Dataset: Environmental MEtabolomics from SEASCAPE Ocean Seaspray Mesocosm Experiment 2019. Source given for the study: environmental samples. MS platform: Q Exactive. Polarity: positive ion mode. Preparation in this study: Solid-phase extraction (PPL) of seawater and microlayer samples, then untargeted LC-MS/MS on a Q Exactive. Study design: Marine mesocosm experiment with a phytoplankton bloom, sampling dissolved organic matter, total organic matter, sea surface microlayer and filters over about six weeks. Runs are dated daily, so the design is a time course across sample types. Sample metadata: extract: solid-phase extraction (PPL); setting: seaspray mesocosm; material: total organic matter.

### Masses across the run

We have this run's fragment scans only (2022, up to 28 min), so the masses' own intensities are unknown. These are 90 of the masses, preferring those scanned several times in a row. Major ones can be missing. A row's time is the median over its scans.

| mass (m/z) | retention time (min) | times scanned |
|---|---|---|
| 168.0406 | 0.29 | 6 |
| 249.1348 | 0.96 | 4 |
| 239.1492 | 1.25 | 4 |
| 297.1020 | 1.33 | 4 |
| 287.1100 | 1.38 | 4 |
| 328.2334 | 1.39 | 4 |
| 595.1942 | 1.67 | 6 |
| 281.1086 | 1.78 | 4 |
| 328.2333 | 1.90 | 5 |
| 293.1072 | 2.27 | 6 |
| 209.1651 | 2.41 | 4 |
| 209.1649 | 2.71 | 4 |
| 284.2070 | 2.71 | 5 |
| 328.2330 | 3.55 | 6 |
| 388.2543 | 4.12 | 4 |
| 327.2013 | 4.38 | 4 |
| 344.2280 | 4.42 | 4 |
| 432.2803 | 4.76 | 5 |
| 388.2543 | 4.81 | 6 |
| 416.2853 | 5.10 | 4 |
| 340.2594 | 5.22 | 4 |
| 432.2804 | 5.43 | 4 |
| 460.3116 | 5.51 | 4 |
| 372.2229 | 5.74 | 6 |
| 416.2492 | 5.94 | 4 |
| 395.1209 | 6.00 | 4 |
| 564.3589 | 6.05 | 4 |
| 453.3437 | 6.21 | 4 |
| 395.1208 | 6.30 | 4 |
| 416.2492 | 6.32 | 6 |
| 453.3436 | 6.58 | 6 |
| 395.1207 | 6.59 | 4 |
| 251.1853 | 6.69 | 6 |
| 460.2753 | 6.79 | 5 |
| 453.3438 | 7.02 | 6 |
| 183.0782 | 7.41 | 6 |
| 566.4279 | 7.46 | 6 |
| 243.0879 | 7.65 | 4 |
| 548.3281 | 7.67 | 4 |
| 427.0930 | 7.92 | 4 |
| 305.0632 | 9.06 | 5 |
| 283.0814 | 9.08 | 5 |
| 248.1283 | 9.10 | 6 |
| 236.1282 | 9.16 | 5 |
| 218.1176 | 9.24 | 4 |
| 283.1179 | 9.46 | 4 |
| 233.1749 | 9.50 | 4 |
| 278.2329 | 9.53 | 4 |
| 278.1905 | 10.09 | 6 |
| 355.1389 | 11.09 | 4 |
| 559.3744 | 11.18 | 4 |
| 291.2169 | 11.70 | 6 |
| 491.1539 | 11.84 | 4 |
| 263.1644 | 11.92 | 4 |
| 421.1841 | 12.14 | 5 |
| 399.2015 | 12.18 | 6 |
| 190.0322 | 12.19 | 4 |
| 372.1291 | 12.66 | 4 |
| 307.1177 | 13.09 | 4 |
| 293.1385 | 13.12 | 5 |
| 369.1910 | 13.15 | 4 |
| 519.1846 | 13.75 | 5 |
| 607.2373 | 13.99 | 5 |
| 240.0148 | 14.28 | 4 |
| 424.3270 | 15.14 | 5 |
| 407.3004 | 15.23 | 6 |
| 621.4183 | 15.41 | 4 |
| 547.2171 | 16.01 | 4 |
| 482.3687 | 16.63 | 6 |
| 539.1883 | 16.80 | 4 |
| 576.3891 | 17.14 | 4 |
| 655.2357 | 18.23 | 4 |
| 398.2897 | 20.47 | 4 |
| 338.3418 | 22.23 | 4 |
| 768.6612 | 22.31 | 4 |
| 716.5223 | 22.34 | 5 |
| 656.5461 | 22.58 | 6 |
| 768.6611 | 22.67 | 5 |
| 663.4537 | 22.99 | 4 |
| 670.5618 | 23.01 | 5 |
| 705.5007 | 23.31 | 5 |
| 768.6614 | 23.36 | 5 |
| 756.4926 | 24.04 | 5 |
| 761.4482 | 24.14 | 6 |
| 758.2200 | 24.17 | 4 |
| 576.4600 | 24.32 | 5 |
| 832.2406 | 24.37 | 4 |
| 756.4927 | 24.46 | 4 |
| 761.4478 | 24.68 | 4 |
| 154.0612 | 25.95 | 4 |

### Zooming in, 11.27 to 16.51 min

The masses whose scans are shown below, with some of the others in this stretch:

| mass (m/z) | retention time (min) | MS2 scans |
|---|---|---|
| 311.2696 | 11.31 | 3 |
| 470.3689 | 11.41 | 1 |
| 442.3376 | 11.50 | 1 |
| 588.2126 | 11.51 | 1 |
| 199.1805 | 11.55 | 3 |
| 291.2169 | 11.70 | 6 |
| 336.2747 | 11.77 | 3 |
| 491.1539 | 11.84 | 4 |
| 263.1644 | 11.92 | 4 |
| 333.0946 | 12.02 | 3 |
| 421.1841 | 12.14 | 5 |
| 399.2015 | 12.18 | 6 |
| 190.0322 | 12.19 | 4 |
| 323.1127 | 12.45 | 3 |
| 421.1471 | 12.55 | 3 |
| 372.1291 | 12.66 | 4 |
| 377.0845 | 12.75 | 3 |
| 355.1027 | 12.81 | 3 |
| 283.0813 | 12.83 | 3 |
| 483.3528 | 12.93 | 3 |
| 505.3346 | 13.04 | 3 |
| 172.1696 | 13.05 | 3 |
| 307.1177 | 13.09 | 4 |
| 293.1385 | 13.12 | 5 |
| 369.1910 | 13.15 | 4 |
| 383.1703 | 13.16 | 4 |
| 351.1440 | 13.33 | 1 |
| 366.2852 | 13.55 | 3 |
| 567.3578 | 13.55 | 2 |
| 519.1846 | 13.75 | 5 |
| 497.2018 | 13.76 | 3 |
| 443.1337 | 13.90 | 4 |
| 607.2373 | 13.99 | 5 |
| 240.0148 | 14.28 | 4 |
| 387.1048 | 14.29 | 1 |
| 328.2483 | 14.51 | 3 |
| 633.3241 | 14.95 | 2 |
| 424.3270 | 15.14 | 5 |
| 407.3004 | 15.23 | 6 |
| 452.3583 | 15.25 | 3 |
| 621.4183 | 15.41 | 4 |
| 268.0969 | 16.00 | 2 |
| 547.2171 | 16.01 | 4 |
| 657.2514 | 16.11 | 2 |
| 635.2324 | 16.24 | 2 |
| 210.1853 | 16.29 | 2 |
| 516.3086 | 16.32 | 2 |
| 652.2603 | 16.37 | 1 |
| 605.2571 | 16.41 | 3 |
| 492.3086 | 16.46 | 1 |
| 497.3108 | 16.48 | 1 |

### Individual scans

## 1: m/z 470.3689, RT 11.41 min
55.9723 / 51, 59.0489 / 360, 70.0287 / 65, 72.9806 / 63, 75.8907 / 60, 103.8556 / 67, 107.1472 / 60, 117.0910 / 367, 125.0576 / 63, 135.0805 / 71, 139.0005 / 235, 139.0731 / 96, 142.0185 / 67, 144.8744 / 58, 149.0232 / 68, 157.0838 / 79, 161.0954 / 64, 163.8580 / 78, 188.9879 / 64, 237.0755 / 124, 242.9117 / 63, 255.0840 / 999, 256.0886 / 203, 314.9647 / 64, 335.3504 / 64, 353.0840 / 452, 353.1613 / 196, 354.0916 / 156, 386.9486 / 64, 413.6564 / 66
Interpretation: C23H52NO8+; most likely C23H48O8 as [M+NH4]+. No structure assigned.

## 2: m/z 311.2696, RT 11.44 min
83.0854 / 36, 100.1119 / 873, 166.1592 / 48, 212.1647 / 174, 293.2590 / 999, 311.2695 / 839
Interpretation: [M+H]+ of C18H34N2O2; best candidate, uncertain: 1,8-diazacycloicosane-9,20-dione, O=C1CCCCCCCCCCC(=O)NCCCCCCN1.
Annotated peaks: 100.1119: C6H14N+; 166.1592: C11H20N+; 212.1647: C12H22NO2+ (C6H13N lost); 293.2590: C18H33N2O+ (H2O lost); 311.2695: C18H35N2O2+ (precursor)
Structure candidates for C18H34N2O2 [M+H]+, most likely first: 52% 1,8-diazacycloicosane-9,20-dione, O=C1CCCCCCCCCCC(=O)NCCCCCCN1; 48% not listed

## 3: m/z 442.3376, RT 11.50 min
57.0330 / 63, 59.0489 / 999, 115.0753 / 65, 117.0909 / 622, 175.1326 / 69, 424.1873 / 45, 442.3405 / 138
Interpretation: [M+NH4]+ of C21H44O8, probably PPG (7), CC(O)COC(C)COC(C)COC(C)COC(C)COC(C)COC(C)CO. Class: Organooxygen compounds.
Annotated peaks: 57.0330: C3H5O+; 59.0489: C3H7O+; 115.0753: C6H11O2+; 117.0909: C6H13O2+; 175.1326: C9H19O3+; 442.3405: C21H48NO8+ (precursor)
Structure candidates for C21H44O8 [M+NH4]+, most likely first: 85% PPG (7), CC(O)COC(C)COC(C)COC(C)COC(C)COC(C)COC(C)CO; 3% CC(O)COCC(C)OCC(C)OCC(C)OCC(C)OCC(C)OCC(C)O; 12% not listed

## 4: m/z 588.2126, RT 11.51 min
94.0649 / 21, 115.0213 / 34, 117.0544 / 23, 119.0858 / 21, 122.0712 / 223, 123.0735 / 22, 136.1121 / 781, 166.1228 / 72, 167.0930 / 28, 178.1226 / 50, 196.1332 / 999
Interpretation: Small ions: 166.1228 C10H16NO+, 136.1121 C9H14N+, 122.0712 C6H8N3+. Formula candidates: C27H34N5O8S+, score 0.11.

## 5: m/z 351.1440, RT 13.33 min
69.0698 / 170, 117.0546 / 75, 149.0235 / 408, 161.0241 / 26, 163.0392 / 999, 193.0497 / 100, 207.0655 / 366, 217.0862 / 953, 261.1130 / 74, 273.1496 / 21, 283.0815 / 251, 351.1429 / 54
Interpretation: C18H23O7+; most likely C18H22O7 as [M+H]+. No structure assigned. Class: Benzene and substituted derivatives.
Annotated peaks: 69.0698: C5H9+; 117.0546: C5H9O3+; 149.0235: C8H5O3+; 163.0392: C9H7O3+; 193.0497: C10H9O4+; 207.0655: C11H11O4+; 217.0862: C13H13O3+; 261.1130: C15H17O4+ (C3H6O3 lost); 283.0815: C13H15O7+ (C5H8 lost); 351.1429: C18H23O7+ (precursor)

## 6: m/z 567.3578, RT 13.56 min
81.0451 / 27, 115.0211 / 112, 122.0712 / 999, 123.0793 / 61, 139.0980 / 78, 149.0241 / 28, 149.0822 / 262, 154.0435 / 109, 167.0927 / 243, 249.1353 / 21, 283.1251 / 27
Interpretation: Ion formula probably C29H51N4O5S+.
Annotated peaks: 115.0211: C5H7OS+; 122.0712: C6H8N3+; 139.0980: C6H11N4+; 149.0822: C7H9N4+; 154.0435: C6H8N3S+; 167.0927: C7H11N4O+

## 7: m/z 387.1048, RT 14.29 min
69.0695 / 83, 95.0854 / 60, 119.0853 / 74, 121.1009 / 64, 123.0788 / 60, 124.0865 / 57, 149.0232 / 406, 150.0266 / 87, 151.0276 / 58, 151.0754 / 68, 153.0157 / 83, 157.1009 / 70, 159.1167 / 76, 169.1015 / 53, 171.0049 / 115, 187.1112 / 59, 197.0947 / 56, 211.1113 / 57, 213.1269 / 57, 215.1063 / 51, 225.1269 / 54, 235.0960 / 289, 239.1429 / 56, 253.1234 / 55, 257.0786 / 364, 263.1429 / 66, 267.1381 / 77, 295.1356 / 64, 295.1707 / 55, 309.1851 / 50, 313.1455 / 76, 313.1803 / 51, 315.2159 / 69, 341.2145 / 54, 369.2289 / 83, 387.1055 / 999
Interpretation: Ion formula probably C18H20NaO8+.
Annotated peaks: 69.0695: C5H9+; 95.0854: C7H11+; 119.0853: C9H11+; 121.1009: C9H13+; 123.0788: C6H12NaO+; 149.0232: C8H5O3+; 151.0754: C9H11O2+; 153.0157: C5H6NaO4+; 157.1009: C12H13+; 159.1167: C12H15+; 169.1015: C13H13+; 187.1112: C13H15O+; 211.1113: C15H15O+; 213.1269: C15H17O+; 215.1063: C14H15O2+; 225.1269: C16H17O+; 235.0960: C13H15O4+; 257.0786: C13H14NaO4+; 387.1055: C18H20NaO8+ (precursor)

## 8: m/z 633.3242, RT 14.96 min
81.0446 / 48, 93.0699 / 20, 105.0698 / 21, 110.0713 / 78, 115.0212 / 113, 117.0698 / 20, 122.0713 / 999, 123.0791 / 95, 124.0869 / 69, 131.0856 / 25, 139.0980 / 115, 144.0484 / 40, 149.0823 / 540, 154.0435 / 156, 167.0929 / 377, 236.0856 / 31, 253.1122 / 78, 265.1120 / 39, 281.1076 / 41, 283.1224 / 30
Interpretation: Small ions: 167.0929 C7H11N4O+, 149.0823 C7H9N4+, 139.0980 C6H11N4+, 124.0869 C6H10N3+, 122.0713 C6H8N3+, 110.0713 C5H8N3+.

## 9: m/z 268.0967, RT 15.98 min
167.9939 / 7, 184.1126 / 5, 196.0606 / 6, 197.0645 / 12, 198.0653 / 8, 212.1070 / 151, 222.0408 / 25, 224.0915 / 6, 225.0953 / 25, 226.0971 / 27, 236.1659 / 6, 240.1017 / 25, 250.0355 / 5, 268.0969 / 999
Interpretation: Composition C16H14NO3+; not identified further. Class: Coumarins and derivatives. Possibly formed in the source.
Annotated peaks: 212.1070: C14H14NO+ (C2O2 lost); 240.1017: C15H14NO2+ (CO lost); 268.0969: C16H14NO3+ (precursor)

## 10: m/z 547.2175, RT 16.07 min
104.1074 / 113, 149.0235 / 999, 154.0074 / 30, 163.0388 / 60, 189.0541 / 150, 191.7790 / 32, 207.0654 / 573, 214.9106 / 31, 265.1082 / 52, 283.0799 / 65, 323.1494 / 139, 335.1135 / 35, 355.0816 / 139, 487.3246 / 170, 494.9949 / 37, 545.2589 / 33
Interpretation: C28H35O11+; most likely C28H34O11 as [M+H]+. No structure assigned. Another ion of the same compound would help confirm this.
Annotated peaks: 149.0235: C8H5O3+; 163.0388: C9H7O3+; 189.0541: C11H9O3+; 207.0654: C11H11O4+; 323.1494: C17H23O6+; 355.0816: C19H15O7+

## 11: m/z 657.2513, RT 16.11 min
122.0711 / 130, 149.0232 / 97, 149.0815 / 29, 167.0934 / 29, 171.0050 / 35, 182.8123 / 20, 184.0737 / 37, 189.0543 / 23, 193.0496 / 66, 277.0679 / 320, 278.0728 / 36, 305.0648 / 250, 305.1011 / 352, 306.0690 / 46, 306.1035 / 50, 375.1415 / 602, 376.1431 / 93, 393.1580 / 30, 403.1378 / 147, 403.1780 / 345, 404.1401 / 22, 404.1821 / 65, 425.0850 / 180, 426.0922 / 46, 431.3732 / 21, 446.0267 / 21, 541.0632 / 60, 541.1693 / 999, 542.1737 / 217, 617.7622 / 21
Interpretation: C32H42NaO13+; most likely C32H42O13 as [M+Na]+. No structure assigned.
Annotated peaks: 149.0232: C8H5O3+; 193.0496: C10H9O4+; 277.0679: C12H14NaO6+; 305.0648: C15H13O7+; 305.1011: C16H17O6+; 375.1415: C18H24NaO7+; 403.1378: C21H23O8+; 425.0850: C20H18NaO9+; 541.1693: C26H30NaO11+

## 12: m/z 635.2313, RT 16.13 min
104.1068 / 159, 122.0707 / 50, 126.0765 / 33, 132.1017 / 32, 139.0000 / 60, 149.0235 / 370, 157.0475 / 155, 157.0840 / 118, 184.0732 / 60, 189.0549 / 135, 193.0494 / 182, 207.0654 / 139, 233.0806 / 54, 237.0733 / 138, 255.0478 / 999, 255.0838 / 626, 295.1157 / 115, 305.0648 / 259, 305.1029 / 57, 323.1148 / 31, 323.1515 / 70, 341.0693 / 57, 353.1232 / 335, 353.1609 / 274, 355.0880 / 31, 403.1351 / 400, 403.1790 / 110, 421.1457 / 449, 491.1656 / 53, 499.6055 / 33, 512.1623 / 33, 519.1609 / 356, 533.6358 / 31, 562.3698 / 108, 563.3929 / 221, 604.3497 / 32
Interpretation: Small ions: 122.0707 C6H8N3+, 104.1068 C5H14NO+.

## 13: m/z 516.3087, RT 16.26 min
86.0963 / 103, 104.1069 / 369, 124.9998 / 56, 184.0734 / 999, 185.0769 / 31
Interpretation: [M+H]+ of LPC 18:4, C26H46NO7P (rule-based lipid annotation).
Annotated peaks: 86.0963: C5H12N+; 104.1069: C5H14NO+; 124.9998: C2H6O4P+; 184.0734: C5H15NO4P+

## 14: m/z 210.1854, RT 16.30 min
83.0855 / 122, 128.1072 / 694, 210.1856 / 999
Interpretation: C13H24NO+; most likely C13H23NO as [M+H]+. No structure assigned.
Annotated peaks: 83.0855: C6H11+; 128.1072: C7H14NO+ (C6H10 lost); 210.1856: C13H24NO+ (precursor)
Structure candidates for C13H23NO [M+H]+, most likely first: 40% N,N-dicyclohexylformamide, O=CN(C1CCCCC1)C1CCCCC1; 7% N-cyclohexylcyclohexanecarboxamide, O=C(NC1CCCCC1)C1CCCCC1; 53% not listed

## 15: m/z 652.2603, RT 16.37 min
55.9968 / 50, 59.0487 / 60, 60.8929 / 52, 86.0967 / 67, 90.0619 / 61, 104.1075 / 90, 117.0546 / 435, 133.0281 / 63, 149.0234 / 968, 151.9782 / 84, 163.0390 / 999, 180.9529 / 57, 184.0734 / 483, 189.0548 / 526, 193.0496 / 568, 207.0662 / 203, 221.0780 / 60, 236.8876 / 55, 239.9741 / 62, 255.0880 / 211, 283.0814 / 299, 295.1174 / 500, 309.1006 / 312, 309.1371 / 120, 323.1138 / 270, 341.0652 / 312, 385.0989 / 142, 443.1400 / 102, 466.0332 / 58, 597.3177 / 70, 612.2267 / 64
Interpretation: Small ions: 117.0546 C5H9O3+, 104.1075 C5H14NO+, 86.0967 C5H12N+, 59.0487 C3H7O+.

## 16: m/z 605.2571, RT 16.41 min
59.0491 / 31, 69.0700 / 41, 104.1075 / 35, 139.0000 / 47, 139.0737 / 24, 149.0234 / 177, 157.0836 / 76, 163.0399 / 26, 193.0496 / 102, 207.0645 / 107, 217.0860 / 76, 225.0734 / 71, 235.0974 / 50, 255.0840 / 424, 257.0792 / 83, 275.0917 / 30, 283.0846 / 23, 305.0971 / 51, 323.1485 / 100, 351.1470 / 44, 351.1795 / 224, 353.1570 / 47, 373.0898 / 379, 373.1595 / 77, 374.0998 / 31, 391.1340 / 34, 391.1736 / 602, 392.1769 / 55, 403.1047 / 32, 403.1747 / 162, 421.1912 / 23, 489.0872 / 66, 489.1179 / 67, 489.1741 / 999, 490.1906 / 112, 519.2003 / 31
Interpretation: C29H42NaO12+; most likely C29H42O12 as [M+Na]+. No structure assigned.
Annotated peaks: 69.0700: C5H9+; 139.0000: C4H4NaO4+; 149.0234: C8H5O3+; 157.0836: C6H14NaO3+; 193.0496: C10H9O4+; 207.0645: C11H11O4+; 217.0860: C13H13O3+; 225.0734: C9H14NaO5+; 255.0840: C10H16NaO6+; 257.0792: C13H14NaO4+; 323.1485: C17H23O6+; 351.1795: C19H27O6+; 353.1570: C16H26NaO7+; 373.0898: C17H18NaO8+; 391.1736: C19H28NaO7+; 403.1747: C22H27O7+; 489.1741: C23H30NaO10+

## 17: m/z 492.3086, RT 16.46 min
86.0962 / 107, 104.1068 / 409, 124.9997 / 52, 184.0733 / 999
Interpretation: LPC 16:2, C24H46NO7P, [M+H]+; lysophosphatidylcholine by its class-specific fragments. Double-bond position and branching are not determined.
Annotated peaks: 86.0962: C5H12N+; 104.1068: C5H14NO+; 124.9997: C2H6O4P+; 184.0733: C5H15NO4P+

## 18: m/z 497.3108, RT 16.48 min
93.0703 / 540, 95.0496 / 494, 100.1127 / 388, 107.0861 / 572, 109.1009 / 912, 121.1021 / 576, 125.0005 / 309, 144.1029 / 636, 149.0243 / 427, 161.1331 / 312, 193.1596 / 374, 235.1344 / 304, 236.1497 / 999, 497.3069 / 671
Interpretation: Composition C27H45O8+; not identified further.
Annotated peaks: 93.0703: C7H9+; 95.0496: C6H7O+; 107.0861: C8H11+; 109.1009: C8H13+; 121.1021: C9H13+; 161.1331: C12H17+; 193.1596: C13H21O+; 497.3069: C27H45O8+ (precursor)

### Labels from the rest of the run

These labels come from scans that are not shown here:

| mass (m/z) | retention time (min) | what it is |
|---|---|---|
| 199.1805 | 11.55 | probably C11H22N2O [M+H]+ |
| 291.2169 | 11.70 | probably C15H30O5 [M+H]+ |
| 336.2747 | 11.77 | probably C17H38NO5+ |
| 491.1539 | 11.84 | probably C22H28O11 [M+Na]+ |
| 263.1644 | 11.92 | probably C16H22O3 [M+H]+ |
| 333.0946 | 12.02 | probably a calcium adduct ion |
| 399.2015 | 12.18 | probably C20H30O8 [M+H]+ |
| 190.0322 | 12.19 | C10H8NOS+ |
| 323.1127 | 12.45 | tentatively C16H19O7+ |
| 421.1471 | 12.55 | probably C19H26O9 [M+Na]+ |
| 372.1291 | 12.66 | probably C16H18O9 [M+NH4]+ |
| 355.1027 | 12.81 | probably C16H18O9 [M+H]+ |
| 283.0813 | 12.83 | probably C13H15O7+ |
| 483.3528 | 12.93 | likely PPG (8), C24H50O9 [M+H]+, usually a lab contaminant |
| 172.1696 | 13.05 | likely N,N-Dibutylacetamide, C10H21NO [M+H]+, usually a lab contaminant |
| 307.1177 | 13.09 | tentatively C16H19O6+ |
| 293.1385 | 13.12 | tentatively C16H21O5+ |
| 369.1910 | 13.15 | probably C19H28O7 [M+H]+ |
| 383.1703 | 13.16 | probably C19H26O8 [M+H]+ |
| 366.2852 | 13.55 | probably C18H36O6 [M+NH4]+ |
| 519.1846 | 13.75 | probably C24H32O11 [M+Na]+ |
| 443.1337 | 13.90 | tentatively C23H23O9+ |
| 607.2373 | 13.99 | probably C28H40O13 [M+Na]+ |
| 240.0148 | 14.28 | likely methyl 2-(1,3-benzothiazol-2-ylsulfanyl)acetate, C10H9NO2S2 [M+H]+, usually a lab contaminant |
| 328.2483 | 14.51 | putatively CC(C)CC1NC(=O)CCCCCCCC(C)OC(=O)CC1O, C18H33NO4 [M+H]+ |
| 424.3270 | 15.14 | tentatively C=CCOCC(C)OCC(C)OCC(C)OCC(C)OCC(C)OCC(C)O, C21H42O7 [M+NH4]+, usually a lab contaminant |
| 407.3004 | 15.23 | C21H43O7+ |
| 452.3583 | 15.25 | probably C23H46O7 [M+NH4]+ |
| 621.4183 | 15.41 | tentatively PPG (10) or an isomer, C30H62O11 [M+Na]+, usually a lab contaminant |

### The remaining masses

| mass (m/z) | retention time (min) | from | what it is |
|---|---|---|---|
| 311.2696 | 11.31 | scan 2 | tentatively 1,8-diazacycloicosane-9,20-dione, C18H34N2O2 [M+H]+, usually a lab contaminant |
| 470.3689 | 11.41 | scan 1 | probably C23H48O8 [M+NH4]+ |
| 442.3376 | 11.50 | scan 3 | likely PPG (7), C21H44O8 [M+NH4]+, usually a lab contaminant |
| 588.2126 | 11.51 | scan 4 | no label |
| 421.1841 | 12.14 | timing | probably [M+Na]+ of the molecule that gives 399.2015 (C20H30O8) |
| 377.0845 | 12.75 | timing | probably [M+Na]+ of the molecule that gives 355.1027 (C16H18O9) |
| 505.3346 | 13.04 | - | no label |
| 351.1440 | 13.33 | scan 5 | probably C18H22O7 [M+H]+ |
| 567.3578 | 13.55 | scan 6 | tentatively C29H51N4O5S+ |
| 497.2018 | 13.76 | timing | probably [M+H]+ of the molecule that gives 519.1846 (C24H32O11) |
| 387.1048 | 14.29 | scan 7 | tentatively C18H20NaO8+ |
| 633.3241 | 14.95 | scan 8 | no label |
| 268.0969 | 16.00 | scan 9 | C16H14NO3+ |
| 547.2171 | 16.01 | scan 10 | probably C28H34O11 [M+H]+ |
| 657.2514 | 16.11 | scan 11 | probably C32H42O13 [M+Na]+ |
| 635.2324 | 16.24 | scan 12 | no label |
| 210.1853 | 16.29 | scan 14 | probably C13H23NO [M+H]+ |
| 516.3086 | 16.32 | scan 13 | LPC 18:4, C26H46NO7P [M+H]+ |
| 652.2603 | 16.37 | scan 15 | no label |
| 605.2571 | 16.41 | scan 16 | probably C29H42O12 [M+Na]+ |
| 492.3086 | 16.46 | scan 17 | LPC 16:2, C24H46NO7P [M+H]+ |
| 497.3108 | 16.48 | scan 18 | C27H45O8+ |

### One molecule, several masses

- At 12.18 min, 2 masses probably come from one molecule, C20H30O8: 399.2015 [M+H]+ and 421.1841 [M+Na]+.
- At 12.81 min, 2 masses probably come from one molecule, C16H18O9: 355.1027 [M+H]+ and 377.0845 [M+Na]+.
- At 13.75 min, 2 masses probably come from one molecule, C24H32O11: 519.1846 [M+Na]+ and 497.2018 [M+H]+.